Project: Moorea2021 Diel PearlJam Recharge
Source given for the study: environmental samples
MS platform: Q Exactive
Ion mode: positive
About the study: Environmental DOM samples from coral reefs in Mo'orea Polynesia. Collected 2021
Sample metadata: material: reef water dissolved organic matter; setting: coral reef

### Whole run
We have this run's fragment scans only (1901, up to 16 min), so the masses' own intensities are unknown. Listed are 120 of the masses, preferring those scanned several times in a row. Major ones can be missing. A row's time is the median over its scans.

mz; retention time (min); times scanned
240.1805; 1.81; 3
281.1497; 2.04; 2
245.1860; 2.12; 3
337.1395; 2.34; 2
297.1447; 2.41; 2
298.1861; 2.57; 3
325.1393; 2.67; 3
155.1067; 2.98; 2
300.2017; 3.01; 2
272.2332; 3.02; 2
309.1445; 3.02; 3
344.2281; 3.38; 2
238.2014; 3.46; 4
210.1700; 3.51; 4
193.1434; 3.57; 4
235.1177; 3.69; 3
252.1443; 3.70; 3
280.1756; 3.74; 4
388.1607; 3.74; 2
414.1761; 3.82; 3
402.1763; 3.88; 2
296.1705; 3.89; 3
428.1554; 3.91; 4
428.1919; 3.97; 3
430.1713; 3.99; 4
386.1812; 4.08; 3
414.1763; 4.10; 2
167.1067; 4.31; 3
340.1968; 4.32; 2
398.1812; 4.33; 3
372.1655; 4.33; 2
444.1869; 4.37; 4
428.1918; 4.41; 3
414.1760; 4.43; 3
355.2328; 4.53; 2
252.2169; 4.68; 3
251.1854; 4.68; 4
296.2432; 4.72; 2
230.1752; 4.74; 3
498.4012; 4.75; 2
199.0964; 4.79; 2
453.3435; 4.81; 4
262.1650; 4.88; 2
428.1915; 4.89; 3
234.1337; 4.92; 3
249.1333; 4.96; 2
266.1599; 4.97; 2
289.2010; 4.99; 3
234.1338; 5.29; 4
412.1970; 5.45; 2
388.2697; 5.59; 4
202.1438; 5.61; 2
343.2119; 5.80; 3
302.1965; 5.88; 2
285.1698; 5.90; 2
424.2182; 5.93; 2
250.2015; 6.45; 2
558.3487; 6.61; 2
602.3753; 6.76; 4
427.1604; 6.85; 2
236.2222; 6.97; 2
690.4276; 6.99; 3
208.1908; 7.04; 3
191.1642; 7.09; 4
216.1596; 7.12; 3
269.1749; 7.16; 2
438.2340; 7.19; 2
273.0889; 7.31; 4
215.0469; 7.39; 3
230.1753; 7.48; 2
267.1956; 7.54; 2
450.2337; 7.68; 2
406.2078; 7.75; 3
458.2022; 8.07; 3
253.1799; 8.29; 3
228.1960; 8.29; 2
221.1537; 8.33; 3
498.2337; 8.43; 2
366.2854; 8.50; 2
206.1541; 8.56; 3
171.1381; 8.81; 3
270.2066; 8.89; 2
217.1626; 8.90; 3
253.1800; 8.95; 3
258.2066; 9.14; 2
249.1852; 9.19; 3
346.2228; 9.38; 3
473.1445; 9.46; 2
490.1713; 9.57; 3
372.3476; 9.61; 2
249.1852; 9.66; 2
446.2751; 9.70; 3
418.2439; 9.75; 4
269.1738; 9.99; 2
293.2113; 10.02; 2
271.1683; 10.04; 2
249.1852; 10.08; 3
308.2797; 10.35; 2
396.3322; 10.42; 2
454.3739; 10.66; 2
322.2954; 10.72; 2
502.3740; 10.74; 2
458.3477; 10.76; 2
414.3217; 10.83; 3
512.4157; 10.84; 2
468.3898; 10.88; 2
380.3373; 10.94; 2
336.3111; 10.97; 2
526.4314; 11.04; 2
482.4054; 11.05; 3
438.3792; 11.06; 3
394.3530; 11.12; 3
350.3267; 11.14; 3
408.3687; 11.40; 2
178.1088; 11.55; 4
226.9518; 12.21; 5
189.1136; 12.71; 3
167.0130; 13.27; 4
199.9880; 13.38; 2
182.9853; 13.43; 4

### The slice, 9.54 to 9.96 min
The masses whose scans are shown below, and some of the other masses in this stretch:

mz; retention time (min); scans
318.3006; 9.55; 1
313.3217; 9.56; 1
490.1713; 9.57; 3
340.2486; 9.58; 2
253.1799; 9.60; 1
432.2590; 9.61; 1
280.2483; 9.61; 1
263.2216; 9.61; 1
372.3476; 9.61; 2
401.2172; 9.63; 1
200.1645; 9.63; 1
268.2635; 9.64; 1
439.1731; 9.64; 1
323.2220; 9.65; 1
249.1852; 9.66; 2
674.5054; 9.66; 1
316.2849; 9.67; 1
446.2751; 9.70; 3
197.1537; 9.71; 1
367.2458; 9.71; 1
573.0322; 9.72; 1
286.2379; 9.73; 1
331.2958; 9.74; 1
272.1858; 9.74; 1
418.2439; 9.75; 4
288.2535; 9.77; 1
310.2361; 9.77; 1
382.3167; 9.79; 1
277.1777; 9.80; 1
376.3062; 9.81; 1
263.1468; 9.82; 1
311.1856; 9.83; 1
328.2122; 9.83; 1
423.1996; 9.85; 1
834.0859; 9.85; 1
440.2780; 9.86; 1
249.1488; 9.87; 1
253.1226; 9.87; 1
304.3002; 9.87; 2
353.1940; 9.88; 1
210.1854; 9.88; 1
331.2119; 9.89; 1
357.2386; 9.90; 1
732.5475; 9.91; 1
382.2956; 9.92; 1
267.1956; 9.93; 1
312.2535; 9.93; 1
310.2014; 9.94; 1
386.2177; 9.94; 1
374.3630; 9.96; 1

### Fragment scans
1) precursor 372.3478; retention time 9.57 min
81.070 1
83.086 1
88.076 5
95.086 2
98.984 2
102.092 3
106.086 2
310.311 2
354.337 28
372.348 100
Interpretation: The ion is C22H46NO3+.
Annotated peaks:
- m/z 81.070 C6H9+
- m/z 83.086 C6H11+
- m/z 88.076 C4H10NO+
- m/z 95.086 C7H11+
- m/z 102.092 C5H12NO+
- m/z 106.086 C4H12NO2+
- m/z 310.311 C20H40NO+ (loss of C2H6O2)
- m/z 354.337 C22H44NO2+ (loss of H2O)
- m/z 372.348 precursor

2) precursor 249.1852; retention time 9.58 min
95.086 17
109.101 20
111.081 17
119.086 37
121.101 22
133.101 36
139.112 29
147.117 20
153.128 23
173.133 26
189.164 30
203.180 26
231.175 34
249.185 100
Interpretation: The ion is C16H25O2+.
Annotated peaks:
- m/z 95.086 C7H11+
- m/z 109.101 C8H13+
- m/z 111.081 C7H11O+
- m/z 119.086 C9H11+
- m/z 121.101 C9H13+
- m/z 133.101 C10H13+
- m/z 139.112 C9H15O+
- m/z 147.117 C11H15+
- m/z 153.128 C10H17O+ (loss of C6H8O)
- m/z 173.133 C13H17+ (loss of C3H8O2)
- m/z 189.164 C14H21+ (loss of C2H4O2)
- m/z 203.180 C15H23+ (loss of CH2O2)
- m/z 231.175 C16H23O+ (loss of H2O)
- m/z 249.185 precursor

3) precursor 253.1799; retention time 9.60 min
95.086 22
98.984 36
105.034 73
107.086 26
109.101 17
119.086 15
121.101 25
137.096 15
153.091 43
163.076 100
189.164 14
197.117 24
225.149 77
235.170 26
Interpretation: Ion C15H25O3+, likely [M+H]+ of C15H24O3; structure open.
Annotated peaks:
- m/z 95.086 C7H11+
- m/z 105.034 C7H5O+
- m/z 107.086 C8H11+
- m/z 109.101 C8H13+
- m/z 119.086 C9H11+
- m/z 121.101 C9H13+
- m/z 137.096 C9H13O+
- m/z 153.091 C9H13O2+
- m/z 189.164 C14H21+ (loss of CH2O2 + H2O)
- m/z 197.117 C11H17O3+ (loss of C4H8)
- m/z 225.149 C13H21O3+ (loss of C2H4)
- m/z 235.170 C15H23O2+ (loss of H2O)

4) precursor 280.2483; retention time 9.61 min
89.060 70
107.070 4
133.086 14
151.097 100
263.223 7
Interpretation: Ion C14H34NO4+, likely [M+NH4]+ of C14H30O4; structure open. Class: Organooxygen compounds.
Structure candidates for C14H30O4 [M+NH4]+, most likely first:
- 0.43 2-[2-(2-octoxyethoxy)ethoxy]ethanol, CCCCCCCCOCCOCCOCCO
- 0.57 other
Annotated peaks:
- m/z 107.070 C4H11O3+
- m/z 151.097 C6H15O4+
- m/z 263.223 C14H31O4+ (loss of NH3)

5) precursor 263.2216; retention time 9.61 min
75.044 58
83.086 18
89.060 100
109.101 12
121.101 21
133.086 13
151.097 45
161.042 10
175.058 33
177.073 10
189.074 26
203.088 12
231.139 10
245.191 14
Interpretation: Comes out with scan 4, and together they fit one molecule, C14H30O4, as [M+NH4]+ there and [M+H]+ here. So this ion is probably C14H31O4+.
Structure candidates for C14H30O4 [M+H]+, most likely first:
- 0.14 2-[2-(2-octoxyethoxy)ethoxy]ethanol, CCCCCCCCOCCOCCOCCO
- 0.86 other
Annotated peaks:
- m/z 75.044 C3H7O2+
- m/z 83.086 C6H11+
- m/z 109.101 C8H13+
- m/z 121.101 C9H13+
- m/z 151.097 C6H15O4+

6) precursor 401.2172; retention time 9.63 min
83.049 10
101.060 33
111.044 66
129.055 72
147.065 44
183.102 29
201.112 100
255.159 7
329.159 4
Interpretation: The ion is C20H33O8+.
Annotated peaks:
- m/z 83.049 C5H7O+
- m/z 101.060 C5H9O2+
- m/z 111.044 C6H7O2+
- m/z 129.055 C6H9O3+
- m/z 147.065 C6H11O4+
- m/z 183.102 C10H15O3+
- m/z 201.112 C10H17O4+
- m/z 255.159 C14H23O4+
- m/z 329.159 C16H25O7+ (loss of C4H8O)

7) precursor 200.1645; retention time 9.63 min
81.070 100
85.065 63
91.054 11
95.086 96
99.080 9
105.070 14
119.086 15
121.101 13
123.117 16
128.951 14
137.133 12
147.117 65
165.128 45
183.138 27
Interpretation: The ion is C11H22NO2+.
Annotated peaks:
- m/z 81.070 C6H9+
- m/z 85.065 C5H9O+
- m/z 91.054 C7H7+
- m/z 95.086 C7H11+
- m/z 99.080 C6H11O+
- m/z 105.070 C8H9+
- m/z 119.086 C9H11+
- m/z 121.101 C9H13+
- m/z 123.117 C9H15+ (loss of C2H7NO2)
- m/z 137.133 C10H17+ (loss of CH5NO2)
- m/z 147.117 C11H15+ (loss of 2 H2O + NH3)
- m/z 165.128 C11H17O+ (loss of H2O + NH3)
- m/z 183.138 C11H19O2+ (loss of NH3)

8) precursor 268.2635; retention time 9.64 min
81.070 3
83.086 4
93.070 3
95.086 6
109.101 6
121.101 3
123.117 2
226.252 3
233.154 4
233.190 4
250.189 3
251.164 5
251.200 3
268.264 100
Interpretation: Best ion formula, uncertain: C17H34NO+.
Annotated peaks:
- m/z 81.070 C6H9+
- m/z 83.086 C6H11+
- m/z 93.070 C7H9+
- m/z 95.086 C7H11+
- m/z 109.101 C8H13+
- m/z 121.101 C9H13+
- m/z 123.117 C9H15+
- m/z 226.252 C15H32N+ (loss of C2H2O)
- m/z 268.264 precursor

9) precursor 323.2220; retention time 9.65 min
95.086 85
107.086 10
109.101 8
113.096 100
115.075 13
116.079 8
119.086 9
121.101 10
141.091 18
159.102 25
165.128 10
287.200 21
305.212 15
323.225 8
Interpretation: The ion is C19H31O4+.
Annotated peaks:
- m/z 95.086 C7H11+
- m/z 107.086 C8H11+
- m/z 109.101 C8H13+
- m/z 113.096 C7H13O+
- m/z 115.075 C6H11O2+
- m/z 119.086 C9H11+
- m/z 121.101 C9H13+
- m/z 141.091 C8H13O2+
- m/z 159.102 C8H15O3+
- m/z 165.128 C11H17O+
- m/z 287.200 C19H27O2+ (loss of 2 H2O)
- m/z 305.212 C19H29O3+ (loss of H2O)
- m/z 323.225 precursor

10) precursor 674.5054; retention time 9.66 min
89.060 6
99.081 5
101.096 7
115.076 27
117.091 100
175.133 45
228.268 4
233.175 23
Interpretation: [M+NH4]+ of C33H68O12, probably PPG (11), CC(O)COC(C)COC(C)COC(C)COC(C)COC(C)COC(C)COC(C)COC(C)COC(C)COC(C)CO.
Structure candidates for C33H68O12 [M+NH4]+, most likely first:
- 0.70 PPG (11), CC(O)COC(C)COC(C)COC(C)COC(C)COC(C)COC(C)COC(C)COC(C)COC(C)COC(C)CO
- 0.30 other
Annotated peaks:
- m/z 89.060 C4H9O2+
- m/z 99.081 C6H11O+
- m/z 101.096 C6H13O+
- m/z 115.076 C6H11O2+
- m/z 117.091 C6H13O2+
- m/z 175.133 C9H19O3+
- m/z 228.268 C15H34N+
- m/z 233.175 C12H25O4+

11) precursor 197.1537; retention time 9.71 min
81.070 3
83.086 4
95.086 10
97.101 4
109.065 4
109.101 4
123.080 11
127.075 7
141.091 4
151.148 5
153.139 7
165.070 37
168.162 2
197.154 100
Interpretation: Ion C12H21O2+, likely [M+H]+ of C12H20O2; structure open.
Structure candidates for C12H20O2 [M+H]+, most likely first:
- 0.09 3,4,5-Trimethyl-5-pentyl-5H-furan-2-one, CCCCCC1(C)OC(=O)C(C)=C1C
- 0.04 2-hexyl-2,5-dimethylfuran-3-one, CCCCCCC1(C)OC(C)=CC1=O
- 0.03 4-hexyl-5,5-dimethylfuran-2-one, CCCCCCC1=CC(=O)OC1(C)C
- 0.84 other
Annotated peaks:
- m/z 81.070 C6H9+
- m/z 83.086 C6H11+
- m/z 95.086 C7H11+
- m/z 97.101 C7H13+
- m/z 109.065 C7H9O+ (loss of C5H12O)
- m/z 109.101 C8H13+ (loss of C4H8O2)
- m/z 123.080 C8H11O+ (loss of C4H10O)
- m/z 127.075 C7H11O2+ (loss of C5H10)
- m/z 141.091 C8H13O2+ (loss of C4H8)
- m/z 151.148 C11H19+ (loss of CH2O2)
- m/z 197.154 precursor

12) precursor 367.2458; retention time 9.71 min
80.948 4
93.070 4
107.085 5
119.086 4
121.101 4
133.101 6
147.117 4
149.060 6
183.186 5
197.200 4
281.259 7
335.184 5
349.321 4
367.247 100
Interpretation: Ion C19H36NaO5+, likely [M+Na]+ of C19H36O5; structure open. Another ion of the same compound would help confirm this.
Annotated peaks:
- m/z 93.070 C7H9+
- m/z 107.085 C8H11+
- m/z 119.086 C9H11+
- m/z 121.101 C9H13+
- m/z 133.101 C10H13+
- m/z 147.117 C11H15+
- m/z 149.060 C9H9O2+
- m/z 367.247 precursor

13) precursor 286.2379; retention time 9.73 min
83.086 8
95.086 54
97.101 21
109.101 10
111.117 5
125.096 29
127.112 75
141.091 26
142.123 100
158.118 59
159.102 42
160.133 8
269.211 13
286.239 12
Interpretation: The ion is C16H32NO3+.
Annotated peaks:
- m/z 83.086 C6H11+
- m/z 95.086 C7H11+
- m/z 97.101 C7H13+
- m/z 109.101 C8H13+
- m/z 111.117 C8H15+
- m/z 125.096 C8H13O+
- m/z 127.112 C8H15O+
- m/z 141.091 C8H13O2+
- m/z 158.118 C8H16NO2+
- m/z 159.102 C8H15O3+
- m/z 160.133 C8H18NO2+
- m/z 269.211 C16H29O3+ (loss of NH3)
- m/z 286.239 precursor

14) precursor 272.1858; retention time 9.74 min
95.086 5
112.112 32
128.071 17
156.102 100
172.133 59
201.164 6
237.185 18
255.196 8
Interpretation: Ion C14H26NO4+, likely [M+H]+ of C14H25NO4; structure open. Class: Piperidines.
Structure candidates for C14H25NO4 [M+H]+, most likely first:
- 0.28 CC(=O)OCCC1CCCCN1C(=O)OC(C)(C)C
- 0.03 butan-2-yl 2-(2-acetyloxyethyl)piperidine-1-carboxylate, CCC(C)OC(=O)N1CCCCC1CCOC(C)=O (in silico)
- 0.69 other
Annotated peaks:
- m/z 95.086 C7H11+
- m/z 112.112 C7H14N+
- m/z 128.071 C6H10NO2+
- m/z 156.102 C8H14NO2+
- m/z 172.133 C9H18NO2+

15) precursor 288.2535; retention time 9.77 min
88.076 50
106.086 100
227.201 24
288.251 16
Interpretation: [M+H]+ of C16H33NO3: Lauryl diethanolamide, CCCCCCCCCCCC(=O)N(CCO)CCO, or an isomer much like it.
Annotated peaks:
- m/z 88.076 C4H10NO+
- m/z 106.086 C4H12NO2+
- m/z 227.201 C14H27O2+ (loss of C2H7NO)
- m/z 288.251 precursor

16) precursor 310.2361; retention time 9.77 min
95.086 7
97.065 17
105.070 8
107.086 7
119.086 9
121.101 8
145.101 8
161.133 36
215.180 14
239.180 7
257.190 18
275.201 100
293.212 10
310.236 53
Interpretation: Appears at about the same time as scan 15, and the two masses fit one molecule, C16H33NO3, as [M+H]+ there and [M+Na]+ here. Going by this scan only: Ion C18H32NO3+, likely [M+NH4]+ of C18H28O3; structure open.
Annotated peaks:
- m/z 95.086 C7H11+
- m/z 97.065 C6H9O+
- m/z 105.070 C8H9+
- m/z 107.086 C8H11+
- m/z 119.086 C9H11+
- m/z 121.101 C9H13+
- m/z 145.101 C11H13+
- m/z 161.133 C12H17+
- m/z 215.180 C16H23+
- m/z 239.180 C18H23+
- m/z 257.190 C18H25O+ (loss of 2 H2O + NH3)
- m/z 275.201 C18H27O2+ (loss of H2O + NH3)
- m/z 293.212 C18H29O3+ (loss of NH3)
- m/z 310.236 precursor

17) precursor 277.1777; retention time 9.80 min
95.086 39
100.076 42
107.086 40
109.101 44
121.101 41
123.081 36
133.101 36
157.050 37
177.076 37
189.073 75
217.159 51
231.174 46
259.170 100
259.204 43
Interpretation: Small ions: 123.081 C8H11O+, 121.101 C9H13+, 109.101 C8H13+, 107.086 C8H11+, 100.076 C5H10NO+, 95.086 C7H11+. No confident formula. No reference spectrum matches.

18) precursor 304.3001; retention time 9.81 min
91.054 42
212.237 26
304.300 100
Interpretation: [M]+ of C21H38N: Benzododecinium, CCCCCCCCCCCC[N+](C)(C)Cc1ccccc1, or an isomer much like it.
Annotated peaks:
- m/z 91.054 C7H7+
- m/z 212.237 C14H30N+ (loss of C7H8)
- m/z 304.300 precursor

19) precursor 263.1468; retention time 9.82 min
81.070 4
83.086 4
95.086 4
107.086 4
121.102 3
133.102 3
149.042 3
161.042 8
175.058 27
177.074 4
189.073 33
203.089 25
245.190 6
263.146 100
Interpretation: Ion C16H23OS+, likely [M+H]+ of C16H22OS; structure open.
Structure candidates for C16H22OS [M+H]+, most likely first:
- 0.11 CC1(C)CCCC2(C)c3ccccc3S(=O)CC12 (in silico)
- 0.89 other
Annotated peaks:
- m/z 81.070 C6H9+
- m/z 83.086 C6H11+
- m/z 95.086 C7H11+
- m/z 107.086 C8H11+
- m/z 121.102 C9H13+
- m/z 133.102 C10H13+
- m/z 149.042 C9H9S+
- m/z 161.042 C10H9S+
- m/z 175.058 C11H11S+ (loss of C5H12O)
- m/z 177.074 C11H13S+ (loss of C5H10O)
- m/z 189.073 C12H13S+ (loss of C4H10O)
- m/z 203.089 C13H15S+ (loss of C3H8O)
- m/z 263.146 precursor

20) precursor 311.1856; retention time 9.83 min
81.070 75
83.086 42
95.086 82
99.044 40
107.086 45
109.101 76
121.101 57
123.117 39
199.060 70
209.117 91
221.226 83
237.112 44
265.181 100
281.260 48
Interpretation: Best ion formula, uncertain: C17H27O5+.
Annotated peaks:
- m/z 81.070 C6H9+
- m/z 83.086 C6H11+
- m/z 95.086 C7H11+
- m/z 99.044 C5H7O2+
- m/z 107.086 C8H11+
- m/z 109.101 C8H13+
- m/z 121.101 C9H13+
- m/z 123.117 C9H15+
- m/z 199.060 C9H11O5+
- m/z 209.117 C12H17O3+
- m/z 237.112 C13H17O4+ (loss of C4H10O)
- m/z 265.181 C16H25O3+ (loss of CH2O2)

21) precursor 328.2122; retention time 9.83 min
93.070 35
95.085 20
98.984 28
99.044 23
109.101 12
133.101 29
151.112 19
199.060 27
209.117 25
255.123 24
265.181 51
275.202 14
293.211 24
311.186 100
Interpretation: Ion C17H30NO5+, likely [M+NH4]+ of C17H26O5; structure open.
Annotated peaks:
- m/z 93.070 C7H9+
- m/z 95.085 C7H11+
- m/z 99.044 C5H7O2+
- m/z 109.101 C8H13+
- m/z 133.101 C10H13+
- m/z 151.112 C10H15O+
- m/z 199.060 C9H11O5+
- m/z 209.117 C12H17O3+
- m/z 255.123 C13H19O5+ (loss of C4H11N)
- m/z 265.181 C16H25O3+ (loss of CH5NO2)
- m/z 311.186 C17H27O5+ (loss of NH3)

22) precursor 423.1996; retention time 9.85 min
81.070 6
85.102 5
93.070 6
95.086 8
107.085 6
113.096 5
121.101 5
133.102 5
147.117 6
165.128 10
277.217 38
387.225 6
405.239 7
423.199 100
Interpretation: Best ion formula, uncertain: C20H32NaO8+.
Annotated peaks:
- m/z 81.070 C6H9+
- m/z 85.102 C6H13+
- m/z 93.070 C7H9+
- m/z 95.086 C7H11+
- m/z 107.085 C8H11+
- m/z 113.096 C7H13O+
- m/z 121.101 C9H13+
- m/z 133.102 C10H13+
- m/z 147.117 C11H15+
- m/z 165.128 C11H17O+
- m/z 277.217 C18H29O2+
- m/z 423.199 precursor

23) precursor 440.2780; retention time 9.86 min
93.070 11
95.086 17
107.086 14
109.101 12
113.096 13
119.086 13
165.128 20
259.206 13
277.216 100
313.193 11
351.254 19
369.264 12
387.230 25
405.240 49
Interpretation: Tentatively the lipid LPE 15:0 (C20H42NO7P, [M+H]+). This scan alone may not settle the call.
Annotated peaks:
- m/z 93.070 C7H9+
- m/z 95.086 C7H11+
- m/z 107.086 C8H11+
- m/z 109.101 C8H13+
- m/z 113.096 C7H13O+
- m/z 119.086 C9H11+
- m/z 165.128 C11H17O+
- m/z 259.206 C18H27O+
- m/z 277.216 C18H29O2+
- m/z 313.193 C17H30O3P+
- m/z 387.230 C20H36O5P+ (loss of 2 H2O + NH3)
- m/z 405.240 C20H38O6P+ (loss of H2O + NH3)

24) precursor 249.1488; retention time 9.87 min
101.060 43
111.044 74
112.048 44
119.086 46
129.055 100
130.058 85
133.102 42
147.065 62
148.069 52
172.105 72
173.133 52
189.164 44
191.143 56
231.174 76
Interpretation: The ion is C15H21O3+.
Annotated peaks:
- m/z 101.060 C5H9O2+
- m/z 111.044 C6H7O2+
- m/z 119.086 C9H11+
- m/z 129.055 C6H9O3+
- m/z 133.102 C10H13+
- m/z 173.133 C13H17+ (loss of C2H4O3)
- m/z 191.143 C13H19O+ (loss of C2H2O2)

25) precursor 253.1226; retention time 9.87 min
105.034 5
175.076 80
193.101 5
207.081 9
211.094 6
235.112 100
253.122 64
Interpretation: Ion C17H17O2+, likely [M+H]+ of C17H16O2; structure open.
Annotated peaks:
- m/z 105.034 C7H5O+
- m/z 175.076 C11H11O2+ (loss of C6H6)
- m/z 193.101 C15H13+ (loss of C2H4O2)
- m/z 207.081 C15H11O+ (loss of C2H6O)
- m/z 235.112 C17H15O+ (loss of H2O)
- m/z 253.122 precursor

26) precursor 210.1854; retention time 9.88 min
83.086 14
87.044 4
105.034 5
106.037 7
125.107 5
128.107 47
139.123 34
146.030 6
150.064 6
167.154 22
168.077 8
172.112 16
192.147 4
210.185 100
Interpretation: The ion is C13H24NO+. This scan alone may not settle the call.

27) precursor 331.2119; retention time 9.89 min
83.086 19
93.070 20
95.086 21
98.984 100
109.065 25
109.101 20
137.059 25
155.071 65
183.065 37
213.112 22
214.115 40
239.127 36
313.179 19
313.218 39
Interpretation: Ion C17H31O6+, likely [M+H]+ of C17H30O6; structure open. Class: Fatty Acyls. This scan alone may not settle the call.
Annotated peaks:
- m/z 83.086 C6H11+
- m/z 93.070 C7H9+
- m/z 95.086 C7H11+
- m/z 109.065 C7H9O+
- m/z 109.101 C8H13+
- m/z 137.059 C8H9O2+
- m/z 155.071 C8H11O3+
- m/z 213.112 C11H17O4+

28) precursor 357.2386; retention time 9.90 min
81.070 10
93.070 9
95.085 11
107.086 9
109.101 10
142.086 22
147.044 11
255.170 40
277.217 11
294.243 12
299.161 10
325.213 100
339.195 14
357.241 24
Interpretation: Best ion formula, uncertain: C18H33N2O5+.
Annotated peaks:
- m/z 81.070 C6H9+
- m/z 93.070 C7H9+
- m/z 95.085 C7H11+
- m/z 107.086 C8H11+
- m/z 109.101 C8H13+
- m/z 142.086 C7H12NO2+
- m/z 147.044 C9H7O2+
- m/z 255.170 C13H23N2O3+
- m/z 299.161 C14H23N2O5+ (loss of C4H10)
- m/z 325.213 C17H29N2O4+ (loss of CH4O)
- m/z 357.241 precursor

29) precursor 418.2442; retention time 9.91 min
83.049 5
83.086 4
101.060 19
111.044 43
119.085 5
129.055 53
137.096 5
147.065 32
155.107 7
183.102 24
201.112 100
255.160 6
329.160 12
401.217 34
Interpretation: The ion is C20H36NO8+.
Annotated peaks:
- m/z 83.049 C5H7O+
- m/z 83.086 C6H11+
- m/z 101.060 C5H9O2+
- m/z 111.044 C6H7O2+
- m/z 119.085 C9H11+
- m/z 129.055 C6H9O3+
- m/z 137.096 C9H13O+
- m/z 147.065 C6H11O4+
- m/z 155.107 C9H15O2+
- m/z 183.102 C10H15O3+
- m/z 201.112 C10H17O4+
- m/z 255.160 C14H23O4+
- m/z 329.160 C16H25O7+ (loss of C4H11NO)
- m/z 401.217 C20H33O8+ (loss of NH3)

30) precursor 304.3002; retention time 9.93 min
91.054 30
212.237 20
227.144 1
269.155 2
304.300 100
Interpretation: [M]+ of C21H38N: Benzododecinium, CCCCCCCCCCCC[N+](C)(C)Cc1ccccc1, or an isomer much like it.
Annotated peaks:
- m/z 91.054 C7H7+
- m/z 212.237 C14H30N+ (loss of C7H8)
- m/z 304.300 precursor

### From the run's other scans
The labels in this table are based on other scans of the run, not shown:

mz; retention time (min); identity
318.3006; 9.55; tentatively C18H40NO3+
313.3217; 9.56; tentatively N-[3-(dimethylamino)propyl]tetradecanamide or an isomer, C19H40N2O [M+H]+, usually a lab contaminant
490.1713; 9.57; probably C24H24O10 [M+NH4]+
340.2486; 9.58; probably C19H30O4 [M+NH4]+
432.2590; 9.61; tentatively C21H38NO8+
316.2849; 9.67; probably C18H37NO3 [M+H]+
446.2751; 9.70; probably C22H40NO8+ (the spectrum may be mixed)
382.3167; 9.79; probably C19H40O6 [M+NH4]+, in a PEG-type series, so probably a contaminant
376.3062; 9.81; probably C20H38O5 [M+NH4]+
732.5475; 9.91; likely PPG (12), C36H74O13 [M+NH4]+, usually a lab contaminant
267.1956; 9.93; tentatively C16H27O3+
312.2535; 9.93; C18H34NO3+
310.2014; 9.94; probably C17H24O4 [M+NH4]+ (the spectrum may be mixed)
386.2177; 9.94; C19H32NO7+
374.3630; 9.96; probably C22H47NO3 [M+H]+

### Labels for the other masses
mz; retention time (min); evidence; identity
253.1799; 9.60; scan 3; probably C15H24O3 [M+H]+
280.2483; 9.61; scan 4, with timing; probably [M+NH4]+ of the molecule that gives 263.2216 (C14H30O4)
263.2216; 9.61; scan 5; probably C14H30O4 [M+H]+
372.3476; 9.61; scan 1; C22H46NO3+
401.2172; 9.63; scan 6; C20H33O8+
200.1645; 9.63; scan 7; C11H22NO2+
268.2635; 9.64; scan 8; tentatively C17H34NO+
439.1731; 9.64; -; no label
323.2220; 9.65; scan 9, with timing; probably [M+H]+ of the molecule that gives 340.2486 (C19H30O4)
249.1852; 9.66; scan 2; C16H25O2+
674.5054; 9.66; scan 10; likely PPG (11), C33H68O12 [M+NH4]+, usually a lab contaminant
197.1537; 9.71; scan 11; probably C12H20O2 [M+H]+
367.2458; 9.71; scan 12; probably C19H36O5 [M+Na]+
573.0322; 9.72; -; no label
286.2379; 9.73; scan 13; C16H32NO3+
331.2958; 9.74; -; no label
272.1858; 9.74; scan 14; probably C14H25NO4 [M+H]+
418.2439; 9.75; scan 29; C20H36NO8+
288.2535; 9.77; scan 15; Lauryl diethanolamide or an isomer, C16H33NO3 [M+H]+, usually a lab contaminant
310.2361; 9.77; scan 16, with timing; probably C18H28O3 [M+NH4]+, though it may just be [M+Na]+ of the molecule that gives 288.2535 (Lauryl diethanolamide or an isomer), usually a lab contaminant
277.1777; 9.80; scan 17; no label
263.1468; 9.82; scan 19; probably C16H22OS [M+H]+
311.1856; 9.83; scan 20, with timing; probably [M+H]+ of the molecule that gives 328.2122 (C17H26O5)
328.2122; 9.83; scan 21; probably C17H26O5 [M+NH4]+
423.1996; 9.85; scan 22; tentatively C20H32NaO8+
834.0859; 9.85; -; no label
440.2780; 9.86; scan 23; tentatively LPE 15:0, C20H42NO7P [M+H]+
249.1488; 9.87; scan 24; C15H21O3+
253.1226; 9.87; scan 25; probably C17H16O2 [M+H]+
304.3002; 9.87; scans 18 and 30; Benzododecinium or an isomer, C21H38N [M]+, usually a lab contaminant
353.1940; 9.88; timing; probably [M+Na]+ of the molecule that gives 331.2119 (C17H30O6)
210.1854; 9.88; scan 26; probably C13H24NO+
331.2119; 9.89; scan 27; probably C17H30O6 [M+H]+
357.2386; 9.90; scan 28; tentatively C18H33N2O5+
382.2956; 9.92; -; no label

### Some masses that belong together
- At 9.58 min, 2 masses probably come from one molecule, C19H30O4: 340.2486 [M+NH4]+ and 323.2220 [M+H]+.
- At 9.61 min, 2 masses probably come from one molecule, C14H30O4: 263.2216 [M+H]+ and 280.2483 [M+NH4]+.
- At 9.83 min, 2 masses probably come from one molecule, C17H26O5: 328.2122 [M+NH4]+ and 311.1856 [M+H]+.
- At 9.89 min, 2 masses probably come from one molecule, C17H30O6: 331.2119 [M+H]+ and 353.1940 [M+Na]+.